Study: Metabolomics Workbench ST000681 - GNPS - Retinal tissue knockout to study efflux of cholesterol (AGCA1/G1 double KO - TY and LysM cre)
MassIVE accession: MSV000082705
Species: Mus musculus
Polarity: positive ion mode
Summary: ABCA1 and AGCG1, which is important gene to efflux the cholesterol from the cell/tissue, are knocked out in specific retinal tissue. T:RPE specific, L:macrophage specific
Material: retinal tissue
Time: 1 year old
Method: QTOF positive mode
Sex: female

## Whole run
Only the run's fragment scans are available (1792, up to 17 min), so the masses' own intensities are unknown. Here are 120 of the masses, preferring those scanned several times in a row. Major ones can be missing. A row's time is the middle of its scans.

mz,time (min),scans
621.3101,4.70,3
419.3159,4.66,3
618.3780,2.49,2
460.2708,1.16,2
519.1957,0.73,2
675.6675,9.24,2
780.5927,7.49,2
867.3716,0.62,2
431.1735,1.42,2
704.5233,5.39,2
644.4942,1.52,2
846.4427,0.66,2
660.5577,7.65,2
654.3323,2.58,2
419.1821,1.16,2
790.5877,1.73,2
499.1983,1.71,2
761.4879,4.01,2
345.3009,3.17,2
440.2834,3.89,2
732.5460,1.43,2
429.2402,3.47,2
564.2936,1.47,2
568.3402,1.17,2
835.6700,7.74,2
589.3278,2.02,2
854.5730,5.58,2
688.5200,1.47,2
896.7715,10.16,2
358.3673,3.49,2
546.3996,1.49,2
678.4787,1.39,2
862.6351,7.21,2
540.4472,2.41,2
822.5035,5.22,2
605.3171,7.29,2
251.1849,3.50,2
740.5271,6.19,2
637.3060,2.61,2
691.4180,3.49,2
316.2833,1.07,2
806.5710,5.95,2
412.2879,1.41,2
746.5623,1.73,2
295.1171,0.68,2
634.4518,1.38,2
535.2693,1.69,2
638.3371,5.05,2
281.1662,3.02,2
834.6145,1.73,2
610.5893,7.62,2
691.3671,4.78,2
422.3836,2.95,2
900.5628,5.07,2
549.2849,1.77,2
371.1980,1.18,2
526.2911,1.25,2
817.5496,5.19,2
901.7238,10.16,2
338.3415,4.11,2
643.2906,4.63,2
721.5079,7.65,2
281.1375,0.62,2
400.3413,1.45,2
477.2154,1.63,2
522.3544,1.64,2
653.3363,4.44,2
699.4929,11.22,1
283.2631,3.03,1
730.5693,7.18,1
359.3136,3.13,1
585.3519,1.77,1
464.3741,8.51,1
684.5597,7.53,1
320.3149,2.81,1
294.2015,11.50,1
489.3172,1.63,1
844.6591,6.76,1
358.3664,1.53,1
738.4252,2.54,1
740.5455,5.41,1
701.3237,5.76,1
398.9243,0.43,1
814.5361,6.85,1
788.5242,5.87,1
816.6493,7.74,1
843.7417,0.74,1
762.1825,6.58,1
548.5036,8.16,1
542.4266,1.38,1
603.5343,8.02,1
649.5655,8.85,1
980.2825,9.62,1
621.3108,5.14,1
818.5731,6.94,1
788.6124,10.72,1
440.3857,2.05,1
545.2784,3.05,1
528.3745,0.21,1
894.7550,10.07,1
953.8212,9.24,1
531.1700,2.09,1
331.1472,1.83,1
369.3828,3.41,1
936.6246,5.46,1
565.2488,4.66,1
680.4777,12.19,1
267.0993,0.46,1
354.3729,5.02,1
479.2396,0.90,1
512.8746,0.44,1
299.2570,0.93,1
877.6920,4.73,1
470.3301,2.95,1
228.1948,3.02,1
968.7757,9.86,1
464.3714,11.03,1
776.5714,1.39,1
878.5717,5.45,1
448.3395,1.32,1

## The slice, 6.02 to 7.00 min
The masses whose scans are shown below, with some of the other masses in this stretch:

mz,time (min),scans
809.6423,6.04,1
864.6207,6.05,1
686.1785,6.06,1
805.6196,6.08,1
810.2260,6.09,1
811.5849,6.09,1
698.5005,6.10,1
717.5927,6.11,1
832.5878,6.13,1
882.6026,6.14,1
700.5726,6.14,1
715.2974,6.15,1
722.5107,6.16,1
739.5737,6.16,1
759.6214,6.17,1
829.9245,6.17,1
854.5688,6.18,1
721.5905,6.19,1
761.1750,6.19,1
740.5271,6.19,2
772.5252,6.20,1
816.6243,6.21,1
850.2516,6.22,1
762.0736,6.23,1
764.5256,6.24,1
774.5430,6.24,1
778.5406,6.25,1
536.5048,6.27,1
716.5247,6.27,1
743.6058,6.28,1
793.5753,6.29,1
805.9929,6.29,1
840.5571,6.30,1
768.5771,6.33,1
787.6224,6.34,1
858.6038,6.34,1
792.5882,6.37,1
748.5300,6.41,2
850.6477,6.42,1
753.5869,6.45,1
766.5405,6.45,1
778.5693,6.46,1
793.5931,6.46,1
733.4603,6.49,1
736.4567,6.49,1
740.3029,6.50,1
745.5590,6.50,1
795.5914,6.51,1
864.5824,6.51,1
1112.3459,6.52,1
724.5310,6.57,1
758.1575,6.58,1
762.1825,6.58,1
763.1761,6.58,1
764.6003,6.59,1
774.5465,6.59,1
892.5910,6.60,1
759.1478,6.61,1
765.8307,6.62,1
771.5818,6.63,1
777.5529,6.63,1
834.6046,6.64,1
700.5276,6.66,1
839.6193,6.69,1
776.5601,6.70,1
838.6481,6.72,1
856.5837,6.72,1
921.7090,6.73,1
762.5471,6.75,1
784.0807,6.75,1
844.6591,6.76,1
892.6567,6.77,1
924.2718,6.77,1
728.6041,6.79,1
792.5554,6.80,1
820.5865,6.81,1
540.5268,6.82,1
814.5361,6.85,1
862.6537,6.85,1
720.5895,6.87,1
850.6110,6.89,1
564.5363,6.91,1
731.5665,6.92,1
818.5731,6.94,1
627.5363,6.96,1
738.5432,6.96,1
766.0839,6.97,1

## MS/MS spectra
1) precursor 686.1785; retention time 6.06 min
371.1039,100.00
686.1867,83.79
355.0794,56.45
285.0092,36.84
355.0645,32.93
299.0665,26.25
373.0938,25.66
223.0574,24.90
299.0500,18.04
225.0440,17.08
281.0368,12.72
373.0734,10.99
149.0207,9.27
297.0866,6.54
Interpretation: Ranked ion formulas (unconfirmed): C35H34ClNNaO10+ 0.10.

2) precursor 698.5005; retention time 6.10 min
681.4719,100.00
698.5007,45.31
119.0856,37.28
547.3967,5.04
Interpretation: Ion formula probably C42H68NO7+. (p = 0.58).
Ranked candidates for C42H64O7 [M+NH4]+: 0.14 CCCCCCCCCCCCCCCCCC(=O)OCC(O)C1OC(c2ccc(C)c(C)c2)OC2COC(c3ccc(C)c(C)c3)OC21; 0.86 other
Annotated peaks: m/z 119.0856 C9H11+; m/z 547.3967 C33H55O6+ loss of C9H13NO; m/z 681.4719 C42H65O7+ loss of NH3; m/z 698.5007 precursor

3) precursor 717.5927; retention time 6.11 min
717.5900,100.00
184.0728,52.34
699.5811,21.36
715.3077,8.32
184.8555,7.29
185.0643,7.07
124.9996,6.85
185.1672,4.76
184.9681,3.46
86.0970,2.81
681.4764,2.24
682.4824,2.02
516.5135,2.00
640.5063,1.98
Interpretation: Lipid: SM 35:1;O2 (C40H81N2O6P, [M+H]+). Only the total of carbons and double bonds is known.
Annotated peaks: m/z 86.0970 C5H12N+; m/z 124.9996 C2H6O4P+; m/z 184.0728 C5H15NO4P+; m/z 699.5811 C40H80N2O5P+ loss of H2O; m/z 717.5900 precursor

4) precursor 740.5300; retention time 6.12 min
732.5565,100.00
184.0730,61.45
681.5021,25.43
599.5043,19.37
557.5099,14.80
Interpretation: The ion is C41H75NO8P+.

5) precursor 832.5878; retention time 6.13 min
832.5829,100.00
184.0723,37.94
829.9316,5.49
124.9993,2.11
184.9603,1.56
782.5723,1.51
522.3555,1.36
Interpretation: Level 3: PC 40:7 | C48H82NO8P | [M+H]+.
Annotated peaks: m/z 124.9993 C2H6O4P+; m/z 184.0723 C5H15NO4P+; m/z 832.5829 precursor

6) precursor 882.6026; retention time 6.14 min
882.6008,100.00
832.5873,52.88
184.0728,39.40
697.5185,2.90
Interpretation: PC 44:10, C52H84NO8P, [M+H]+; phosphatidylcholine by its class-specific fragments.
Annotated peaks: m/z 184.0728 C5H15NO4P+; m/z 832.5873 C48H83NO8P+ loss of C4H2; m/z 882.6008 precursor

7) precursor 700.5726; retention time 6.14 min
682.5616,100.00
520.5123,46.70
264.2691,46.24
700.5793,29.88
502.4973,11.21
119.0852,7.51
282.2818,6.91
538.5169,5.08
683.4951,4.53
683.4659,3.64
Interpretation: [M+H]+ of HexCer 18:1;O2/16:0, C40H77NO8 (rule-based lipid annotation).
Annotated peaks: m/z 119.0852 C9H11+; m/z 264.2691 C18H34N+; m/z 502.4973 C34H64NO+ loss of C6H14O7; m/z 538.5169 C34H68NO3+ loss of C6H10O5; m/z 682.5616 C40H76NO7+ loss of H2O; m/z 700.5793 precursor

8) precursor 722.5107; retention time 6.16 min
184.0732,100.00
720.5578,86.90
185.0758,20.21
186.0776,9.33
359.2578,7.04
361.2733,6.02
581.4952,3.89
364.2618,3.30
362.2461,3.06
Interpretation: Ion formula probably C41H73NO7P+.

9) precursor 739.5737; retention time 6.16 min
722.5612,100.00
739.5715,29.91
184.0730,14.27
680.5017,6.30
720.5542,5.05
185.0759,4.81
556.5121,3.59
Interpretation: Elutes with scan 3, and the two masses fit one molecule, C40H81N2O6P, as [M+H]+ there and [M+Na]+ here. That would make the ion C40H81N2NaO6P+.

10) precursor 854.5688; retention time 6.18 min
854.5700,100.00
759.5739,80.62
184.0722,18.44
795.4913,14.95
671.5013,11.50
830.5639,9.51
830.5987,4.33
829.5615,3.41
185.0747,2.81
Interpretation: Appears at about the same time as scan 5, and together they fit one molecule, C48H82NO8P, as [M+H]+ there and [M+Na]+ here. So this ion is probably C48H82NNaO8P+.

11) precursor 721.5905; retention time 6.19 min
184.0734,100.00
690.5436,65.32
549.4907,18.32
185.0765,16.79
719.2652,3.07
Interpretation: Ion formula probably C39H82N2O7P+. A better scan would help confirm this. (p = 0.77).
Annotated peaks: m/z 184.0734 C5H15NO4P+; m/z 690.5436 C38H77NO7P+ loss of CH5N

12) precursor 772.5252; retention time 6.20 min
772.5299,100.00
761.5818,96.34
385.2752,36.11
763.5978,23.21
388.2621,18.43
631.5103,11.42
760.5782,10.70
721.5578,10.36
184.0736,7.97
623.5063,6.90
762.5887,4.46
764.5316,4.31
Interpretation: The ion is C45H75NO7P+.

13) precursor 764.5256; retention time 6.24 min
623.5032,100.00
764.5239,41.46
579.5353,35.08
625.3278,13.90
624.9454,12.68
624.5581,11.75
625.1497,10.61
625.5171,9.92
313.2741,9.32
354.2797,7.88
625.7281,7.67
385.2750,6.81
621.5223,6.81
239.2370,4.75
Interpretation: [M+H]+ of PE 38:6, C43H74NO8P (rule-based lipid annotation).
Annotated peaks: m/z 239.2370 C16H31O+; m/z 313.2741 C19H37O3+; m/z 354.2797 C24H36NO+; m/z 385.2750 C25H37O3+; m/z 579.5353 C37H71O4+ loss of C6H4NO4P; m/z 621.5223 C42H69O3+ loss of CH6NO5P; m/z 623.5032 C41H67O4+ loss of C2H8NO4P; m/z 625.5171 C41H69O4+ loss of C2H6NO4P; m/z 764.5239 precursor

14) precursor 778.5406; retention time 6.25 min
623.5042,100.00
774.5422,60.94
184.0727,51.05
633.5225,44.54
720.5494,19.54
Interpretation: Level 3: PC 36:6 | C44H76NO8P | [M+H]+.
Annotated peaks: m/z 184.0727 C5H15NO4P+

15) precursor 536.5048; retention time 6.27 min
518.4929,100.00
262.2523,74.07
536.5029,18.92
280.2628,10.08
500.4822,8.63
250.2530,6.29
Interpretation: Ion C34H66NO3+, likely [M+H]+ of C34H65NO3; structure open. (p = 1.00). Likely class: Sphingolipids.
Annotated peaks: m/z 250.2530 C17H32N+; m/z 262.2523 C18H32N+; m/z 280.2628 C18H34NO+; m/z 500.4822 C34H62NO+ loss of 2 H2O; m/z 518.4929 C34H64NO2+ loss of H2O; m/z 536.5029 precursor

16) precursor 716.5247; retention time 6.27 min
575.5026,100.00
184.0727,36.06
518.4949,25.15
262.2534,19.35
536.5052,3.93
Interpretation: Ion formula probably C39H75NO8P+. (p = 0.87).
Annotated peaks: m/z 184.0727 C5H15NO4P+; m/z 262.2534 C18H32N+; m/z 518.4949 C34H64NO2+ loss of C5H11O6P; m/z 575.5026 C37H67O4+ loss of C2H8NO4P

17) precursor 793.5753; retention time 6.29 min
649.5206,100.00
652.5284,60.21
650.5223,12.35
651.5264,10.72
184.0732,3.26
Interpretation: Ion formula probably C46H82O8P+. This ion alone may not settle the call. (p = 0.58)

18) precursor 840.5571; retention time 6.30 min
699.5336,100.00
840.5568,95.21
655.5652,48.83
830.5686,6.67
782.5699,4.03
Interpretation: PE 44:10, C49H78NO8P, [M+H]+; phosphatidylethanolamine by its class-specific fragments.
Annotated peaks: m/z 655.5652 C43H75O4+ loss of C6H4NO4P; m/z 699.5336 C47H71O4+ loss of C2H8NO4P; m/z 840.5568 precursor

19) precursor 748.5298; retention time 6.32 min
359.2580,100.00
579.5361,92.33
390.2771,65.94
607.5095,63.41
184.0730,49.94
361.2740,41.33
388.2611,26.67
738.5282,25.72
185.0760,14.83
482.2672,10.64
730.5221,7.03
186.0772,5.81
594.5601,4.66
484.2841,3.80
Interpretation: The ion is C43H75NO7P+. (p = 1.00). Likely class: Glycerophospholipids.
Annotated peaks: m/z 184.0730 C5H15NO4P+; m/z 359.2580 C23H35O3+; m/z 361.2740 C23H37O3+; m/z 482.2672 C25H41NO6P+; m/z 579.5361 C37H71O4+ loss of C6H4NO3P; m/z 594.5601 C41H72NO+ loss of C2H3O6P; m/z 607.5095 C41H67O3+ loss of C2H8NO4P

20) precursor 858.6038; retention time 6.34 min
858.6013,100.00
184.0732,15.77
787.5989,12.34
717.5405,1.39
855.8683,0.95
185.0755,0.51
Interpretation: Level 3: PC 42:8 | C50H84NO8P | [M+H]+.
Annotated peaks: m/z 184.0732 C5H15NO4P+; m/z 787.5989 C48H84O6P+ loss of C2HNO2; m/z 858.6013 precursor

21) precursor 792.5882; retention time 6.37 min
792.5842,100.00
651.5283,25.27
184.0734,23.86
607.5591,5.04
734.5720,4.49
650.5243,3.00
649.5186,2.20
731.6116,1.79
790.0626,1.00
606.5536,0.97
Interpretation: Level 3: PC O-38:6 | C46H82NO7P | [M+H]+. Only the total of carbons and double bonds is known.
Annotated peaks: m/z 184.0734 C5H15NO4P+; m/z 792.5842 precursor

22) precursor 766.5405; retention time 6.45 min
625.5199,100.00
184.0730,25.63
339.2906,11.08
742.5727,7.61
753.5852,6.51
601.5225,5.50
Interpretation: The ion is C43H77NO8P+. (p = 1.00).
Annotated peaks: m/z 184.0730 C5H15NO4P+; m/z 339.2906 C21H39O3+; m/z 625.5199 C41H69O4+ loss of C2H8NO4P

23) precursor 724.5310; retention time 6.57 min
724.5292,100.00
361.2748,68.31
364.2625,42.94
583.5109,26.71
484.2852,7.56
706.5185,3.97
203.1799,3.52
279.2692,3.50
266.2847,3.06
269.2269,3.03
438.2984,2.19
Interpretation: The ion is C41H75NO7P+. (p = 1.00). Likely class: Glycerophospholipids.
Annotated peaks: m/z 203.1799 C15H23+; m/z 266.2847 C18H36N+; m/z 269.2269 C20H29+; m/z 279.2692 C19H35O+; m/z 361.2748 C23H37O3+; m/z 484.2852 C25H43NO6P+; m/z 583.5109 C39H67O3+ loss of C2H8NO4P; m/z 706.5185 C41H73NO6P+ loss of H2O; m/z 724.5292 precursor

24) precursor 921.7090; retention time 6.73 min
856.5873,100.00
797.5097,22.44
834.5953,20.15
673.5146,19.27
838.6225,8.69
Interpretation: Ion formula probably C53H98N2O8P+. Much of the strong signal is not assigned to this ion.

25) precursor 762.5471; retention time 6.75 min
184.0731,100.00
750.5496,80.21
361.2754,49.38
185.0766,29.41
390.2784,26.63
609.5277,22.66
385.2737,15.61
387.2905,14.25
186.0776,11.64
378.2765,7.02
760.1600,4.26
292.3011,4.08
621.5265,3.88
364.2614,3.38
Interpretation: Level 3: PC O-36:7 | C44H76NO7P | [M+H]+.
Annotated peaks: m/z 184.0731 C5H15NO4P+; m/z 292.3011 C20H38N+; m/z 361.2754 C23H37O3+; m/z 378.2765 C19H41NO4P+; m/z 387.2905 C25H39O3+; m/z 609.5277 C41H69O3+ loss of C3H8NO4P

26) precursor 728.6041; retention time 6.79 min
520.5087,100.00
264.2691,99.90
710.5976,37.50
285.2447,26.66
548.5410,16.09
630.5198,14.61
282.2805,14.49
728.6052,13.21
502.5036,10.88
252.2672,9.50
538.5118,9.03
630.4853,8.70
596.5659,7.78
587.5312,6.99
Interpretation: hexosylceramide; HexCer 18:1;O2/18:0; C42H81NO8; [M+H]+. Double-bond positions are not determined.
Annotated peaks: m/z 252.2672 C17H34N+; m/z 264.2691 C18H34N+; m/z 282.2805 C18H36NO+; m/z 285.2447 C20H31N+•; m/z 520.5087 C34H66NO2+; m/z 548.5410 C36H70NO2+ loss of C6H12O6; m/z 630.5198 C40H70O5+•; m/z 728.6052 precursor

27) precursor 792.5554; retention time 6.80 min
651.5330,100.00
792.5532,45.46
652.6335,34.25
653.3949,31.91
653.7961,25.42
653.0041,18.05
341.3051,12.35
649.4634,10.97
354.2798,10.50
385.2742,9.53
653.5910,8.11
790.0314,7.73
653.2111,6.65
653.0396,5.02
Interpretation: PE 40:6, C45H78NO8P, [M+H]+; phosphatidylethanolamine by its class-specific fragments.
Annotated peaks: m/z 341.3051 C21H41O3+; m/z 354.2798 C24H36NO+; m/z 385.2742 C25H37O3+; m/z 792.5532 precursor

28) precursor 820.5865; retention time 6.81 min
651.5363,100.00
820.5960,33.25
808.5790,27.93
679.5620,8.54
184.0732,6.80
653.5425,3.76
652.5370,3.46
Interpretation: The ion is C47H83NO8P+. (p = 0.98).
Annotated peaks: m/z 184.0732 C5H15NO4P+

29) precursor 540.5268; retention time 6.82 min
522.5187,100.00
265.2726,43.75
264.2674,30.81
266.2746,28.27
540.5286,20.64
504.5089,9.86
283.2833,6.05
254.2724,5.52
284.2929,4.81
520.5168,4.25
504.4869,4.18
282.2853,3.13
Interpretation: The ion is C34H68NO3+. What was isolated is the M+2 isotope of that ion.

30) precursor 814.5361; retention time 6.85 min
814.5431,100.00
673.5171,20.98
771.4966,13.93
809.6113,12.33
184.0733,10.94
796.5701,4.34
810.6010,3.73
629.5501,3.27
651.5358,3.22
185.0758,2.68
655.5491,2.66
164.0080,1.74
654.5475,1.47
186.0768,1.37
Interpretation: Comes out with scan 27, and the two masses fit one molecule, C45H78NO8P, as [M+H]+ there and [M+Na]+ here. Going by this scan only: Formula only (level 4): ion C47H77NO8P+; adduct uncertain.
Annotated peaks: m/z 184.0733 C5H15NO4P+; m/z 629.5501 C41H73O4+ loss of C6H4NO4P; m/z 651.5358 C43H71O4+ loss of C4H6NO4P; m/z 654.5475 C42H72NO4+ loss of C5H5O4P; m/z 771.4966 C45H72O8P+ loss of C2H5N; m/z 814.5431 precursor

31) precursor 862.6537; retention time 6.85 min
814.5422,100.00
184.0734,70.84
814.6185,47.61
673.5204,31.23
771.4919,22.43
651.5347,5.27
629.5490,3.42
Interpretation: Ion formula probably C47H93NO10P+.

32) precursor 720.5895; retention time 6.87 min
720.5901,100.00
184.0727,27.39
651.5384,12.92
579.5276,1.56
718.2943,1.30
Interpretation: Lipid: PC O-32:0 (C40H82NO7P, [M+H]+).
Annotated peaks: m/z 184.0727 C5H15NO4P+; m/z 651.5384 C39H74NO4P+•; m/z 720.5901 precursor

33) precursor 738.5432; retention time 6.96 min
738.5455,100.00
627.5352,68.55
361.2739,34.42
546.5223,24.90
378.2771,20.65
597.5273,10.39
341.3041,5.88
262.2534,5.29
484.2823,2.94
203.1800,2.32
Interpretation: Ion formula probably C42H77NO7P+.
Annotated peaks: m/z 262.2534 C18H32N+; m/z 341.3041 C21H41O3+; m/z 361.2739 C23H37O3+; m/z 484.2823 C25H43NO6P+; m/z 546.5223 C36H68NO2+ loss of C6H9O5P; m/z 597.5273 C40H69O3+ loss of C2H8NO4P; m/z 627.5352 C41H71O4+ loss of CH6NO3P; m/z 738.5455 precursor

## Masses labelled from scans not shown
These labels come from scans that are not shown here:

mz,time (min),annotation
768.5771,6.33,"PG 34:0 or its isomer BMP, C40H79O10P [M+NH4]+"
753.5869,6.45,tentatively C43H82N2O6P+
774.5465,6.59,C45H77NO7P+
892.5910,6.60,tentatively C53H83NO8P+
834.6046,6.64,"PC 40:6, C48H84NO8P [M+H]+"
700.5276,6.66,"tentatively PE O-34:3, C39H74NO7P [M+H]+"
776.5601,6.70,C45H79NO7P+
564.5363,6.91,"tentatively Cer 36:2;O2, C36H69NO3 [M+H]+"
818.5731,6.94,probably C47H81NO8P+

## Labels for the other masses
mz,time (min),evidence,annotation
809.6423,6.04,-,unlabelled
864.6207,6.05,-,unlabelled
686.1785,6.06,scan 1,unlabelled
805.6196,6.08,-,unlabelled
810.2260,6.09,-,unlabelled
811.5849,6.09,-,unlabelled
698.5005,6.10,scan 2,tentatively C42H68NO7+
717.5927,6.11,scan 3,"SM 35:1;O2, C40H81N2O6P [M+H]+"
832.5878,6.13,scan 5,"PC 40:7, C48H82NO8P [M+H]+"
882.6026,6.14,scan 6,"PC 44:10, C52H84NO8P [M+H]+"
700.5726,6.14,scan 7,"HexCer 18:1;O2/16:0, C40H77NO8 [M+H]+"
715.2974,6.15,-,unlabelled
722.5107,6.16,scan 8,tentatively C41H73NO7P+
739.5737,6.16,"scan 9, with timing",probably [M+Na]+ of the molecule that gives 717.5927 (SM 35:1;O2)
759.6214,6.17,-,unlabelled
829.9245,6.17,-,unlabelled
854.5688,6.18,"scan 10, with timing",probably [M+Na]+ of the molecule that gives 832.5878 (PC 40:7)
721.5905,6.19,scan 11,tentatively C39H82N2O7P+
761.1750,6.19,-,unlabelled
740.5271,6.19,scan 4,probably C41H75NO8P+
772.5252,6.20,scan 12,probably C45H75NO7P+
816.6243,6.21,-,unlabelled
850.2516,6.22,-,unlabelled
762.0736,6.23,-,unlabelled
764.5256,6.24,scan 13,"PE 38:6, C43H74NO8P [M+H]+"
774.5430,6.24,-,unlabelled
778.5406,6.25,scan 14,"PC 36:6, C44H76NO8P [M+H]+"
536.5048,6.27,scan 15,probably C34H65NO3 [M+H]+
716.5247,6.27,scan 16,tentatively C39H75NO8P+
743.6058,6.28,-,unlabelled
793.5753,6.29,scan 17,tentatively C46H82O8P+
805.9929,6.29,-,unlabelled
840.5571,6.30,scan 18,"PE 44:10, C49H78NO8P [M+H]+"
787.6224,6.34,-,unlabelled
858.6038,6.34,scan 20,"PC 42:8, C50H84NO8P [M+H]+"
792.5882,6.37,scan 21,"PC O-38:6, C46H82NO7P [M+H]+"
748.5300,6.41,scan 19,C43H75NO7P+
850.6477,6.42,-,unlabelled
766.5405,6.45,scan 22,C43H77NO8P+
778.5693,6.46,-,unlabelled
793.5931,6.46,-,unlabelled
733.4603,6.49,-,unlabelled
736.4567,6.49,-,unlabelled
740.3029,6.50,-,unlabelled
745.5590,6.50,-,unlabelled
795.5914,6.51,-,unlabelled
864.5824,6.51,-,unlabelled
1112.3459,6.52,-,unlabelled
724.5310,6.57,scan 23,C41H75NO7P+
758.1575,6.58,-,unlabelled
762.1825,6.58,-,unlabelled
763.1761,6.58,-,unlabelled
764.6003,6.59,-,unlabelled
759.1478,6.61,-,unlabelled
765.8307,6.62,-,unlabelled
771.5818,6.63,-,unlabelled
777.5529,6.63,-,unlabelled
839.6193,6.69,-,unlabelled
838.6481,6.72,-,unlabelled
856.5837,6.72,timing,probably [M+Na]+ of the molecule that gives 834.6046 (PC 40:6)
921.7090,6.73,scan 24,tentatively C53H98N2O8P+ (the spectrum may be mixed)
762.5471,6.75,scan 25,"PC O-36:7, C44H76NO7P [M+H]+"
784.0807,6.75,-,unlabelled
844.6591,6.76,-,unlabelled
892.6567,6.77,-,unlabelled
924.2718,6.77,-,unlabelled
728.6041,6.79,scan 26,"HexCer 18:1;O2/18:0, C42H81NO8 [M+H]+"
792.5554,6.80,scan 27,"PE 40:6, C45H78NO8P [M+H]+"
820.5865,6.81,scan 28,C47H83NO8P+
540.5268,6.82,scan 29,perhaps an isotope peak of C34H68NO3+
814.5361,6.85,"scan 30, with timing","C47H77NO8P+, though it may just be [M+Na]+ of the molecule that gives 792.5554 (PE 40:6)"
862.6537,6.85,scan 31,tentatively C47H93NO10P+
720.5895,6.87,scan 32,"PC O-32:0, C40H82NO7P [M+H]+"
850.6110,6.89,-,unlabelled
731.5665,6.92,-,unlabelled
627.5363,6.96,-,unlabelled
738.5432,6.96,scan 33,tentatively C42H77NO7P+
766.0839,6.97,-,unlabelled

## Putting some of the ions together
- At 6.11 min, 2 masses probably come from one molecule, SM 35:1;O2 (C40H81N2O6P): 717.5927 [M+H]+ and 739.5737 [M+Na]+.
- At 6.13 min, 2 masses probably come from one molecule, PC 40:7 (C48H82NO8P): 832.5878 [M+H]+ and 854.5688 [M+Na]+.
- At 6.64 min, 2 masses probably come from one molecule, PC 40:6 (C48H84NO8P): 834.6046 [M+H]+ and 856.5837 [M+Na]+.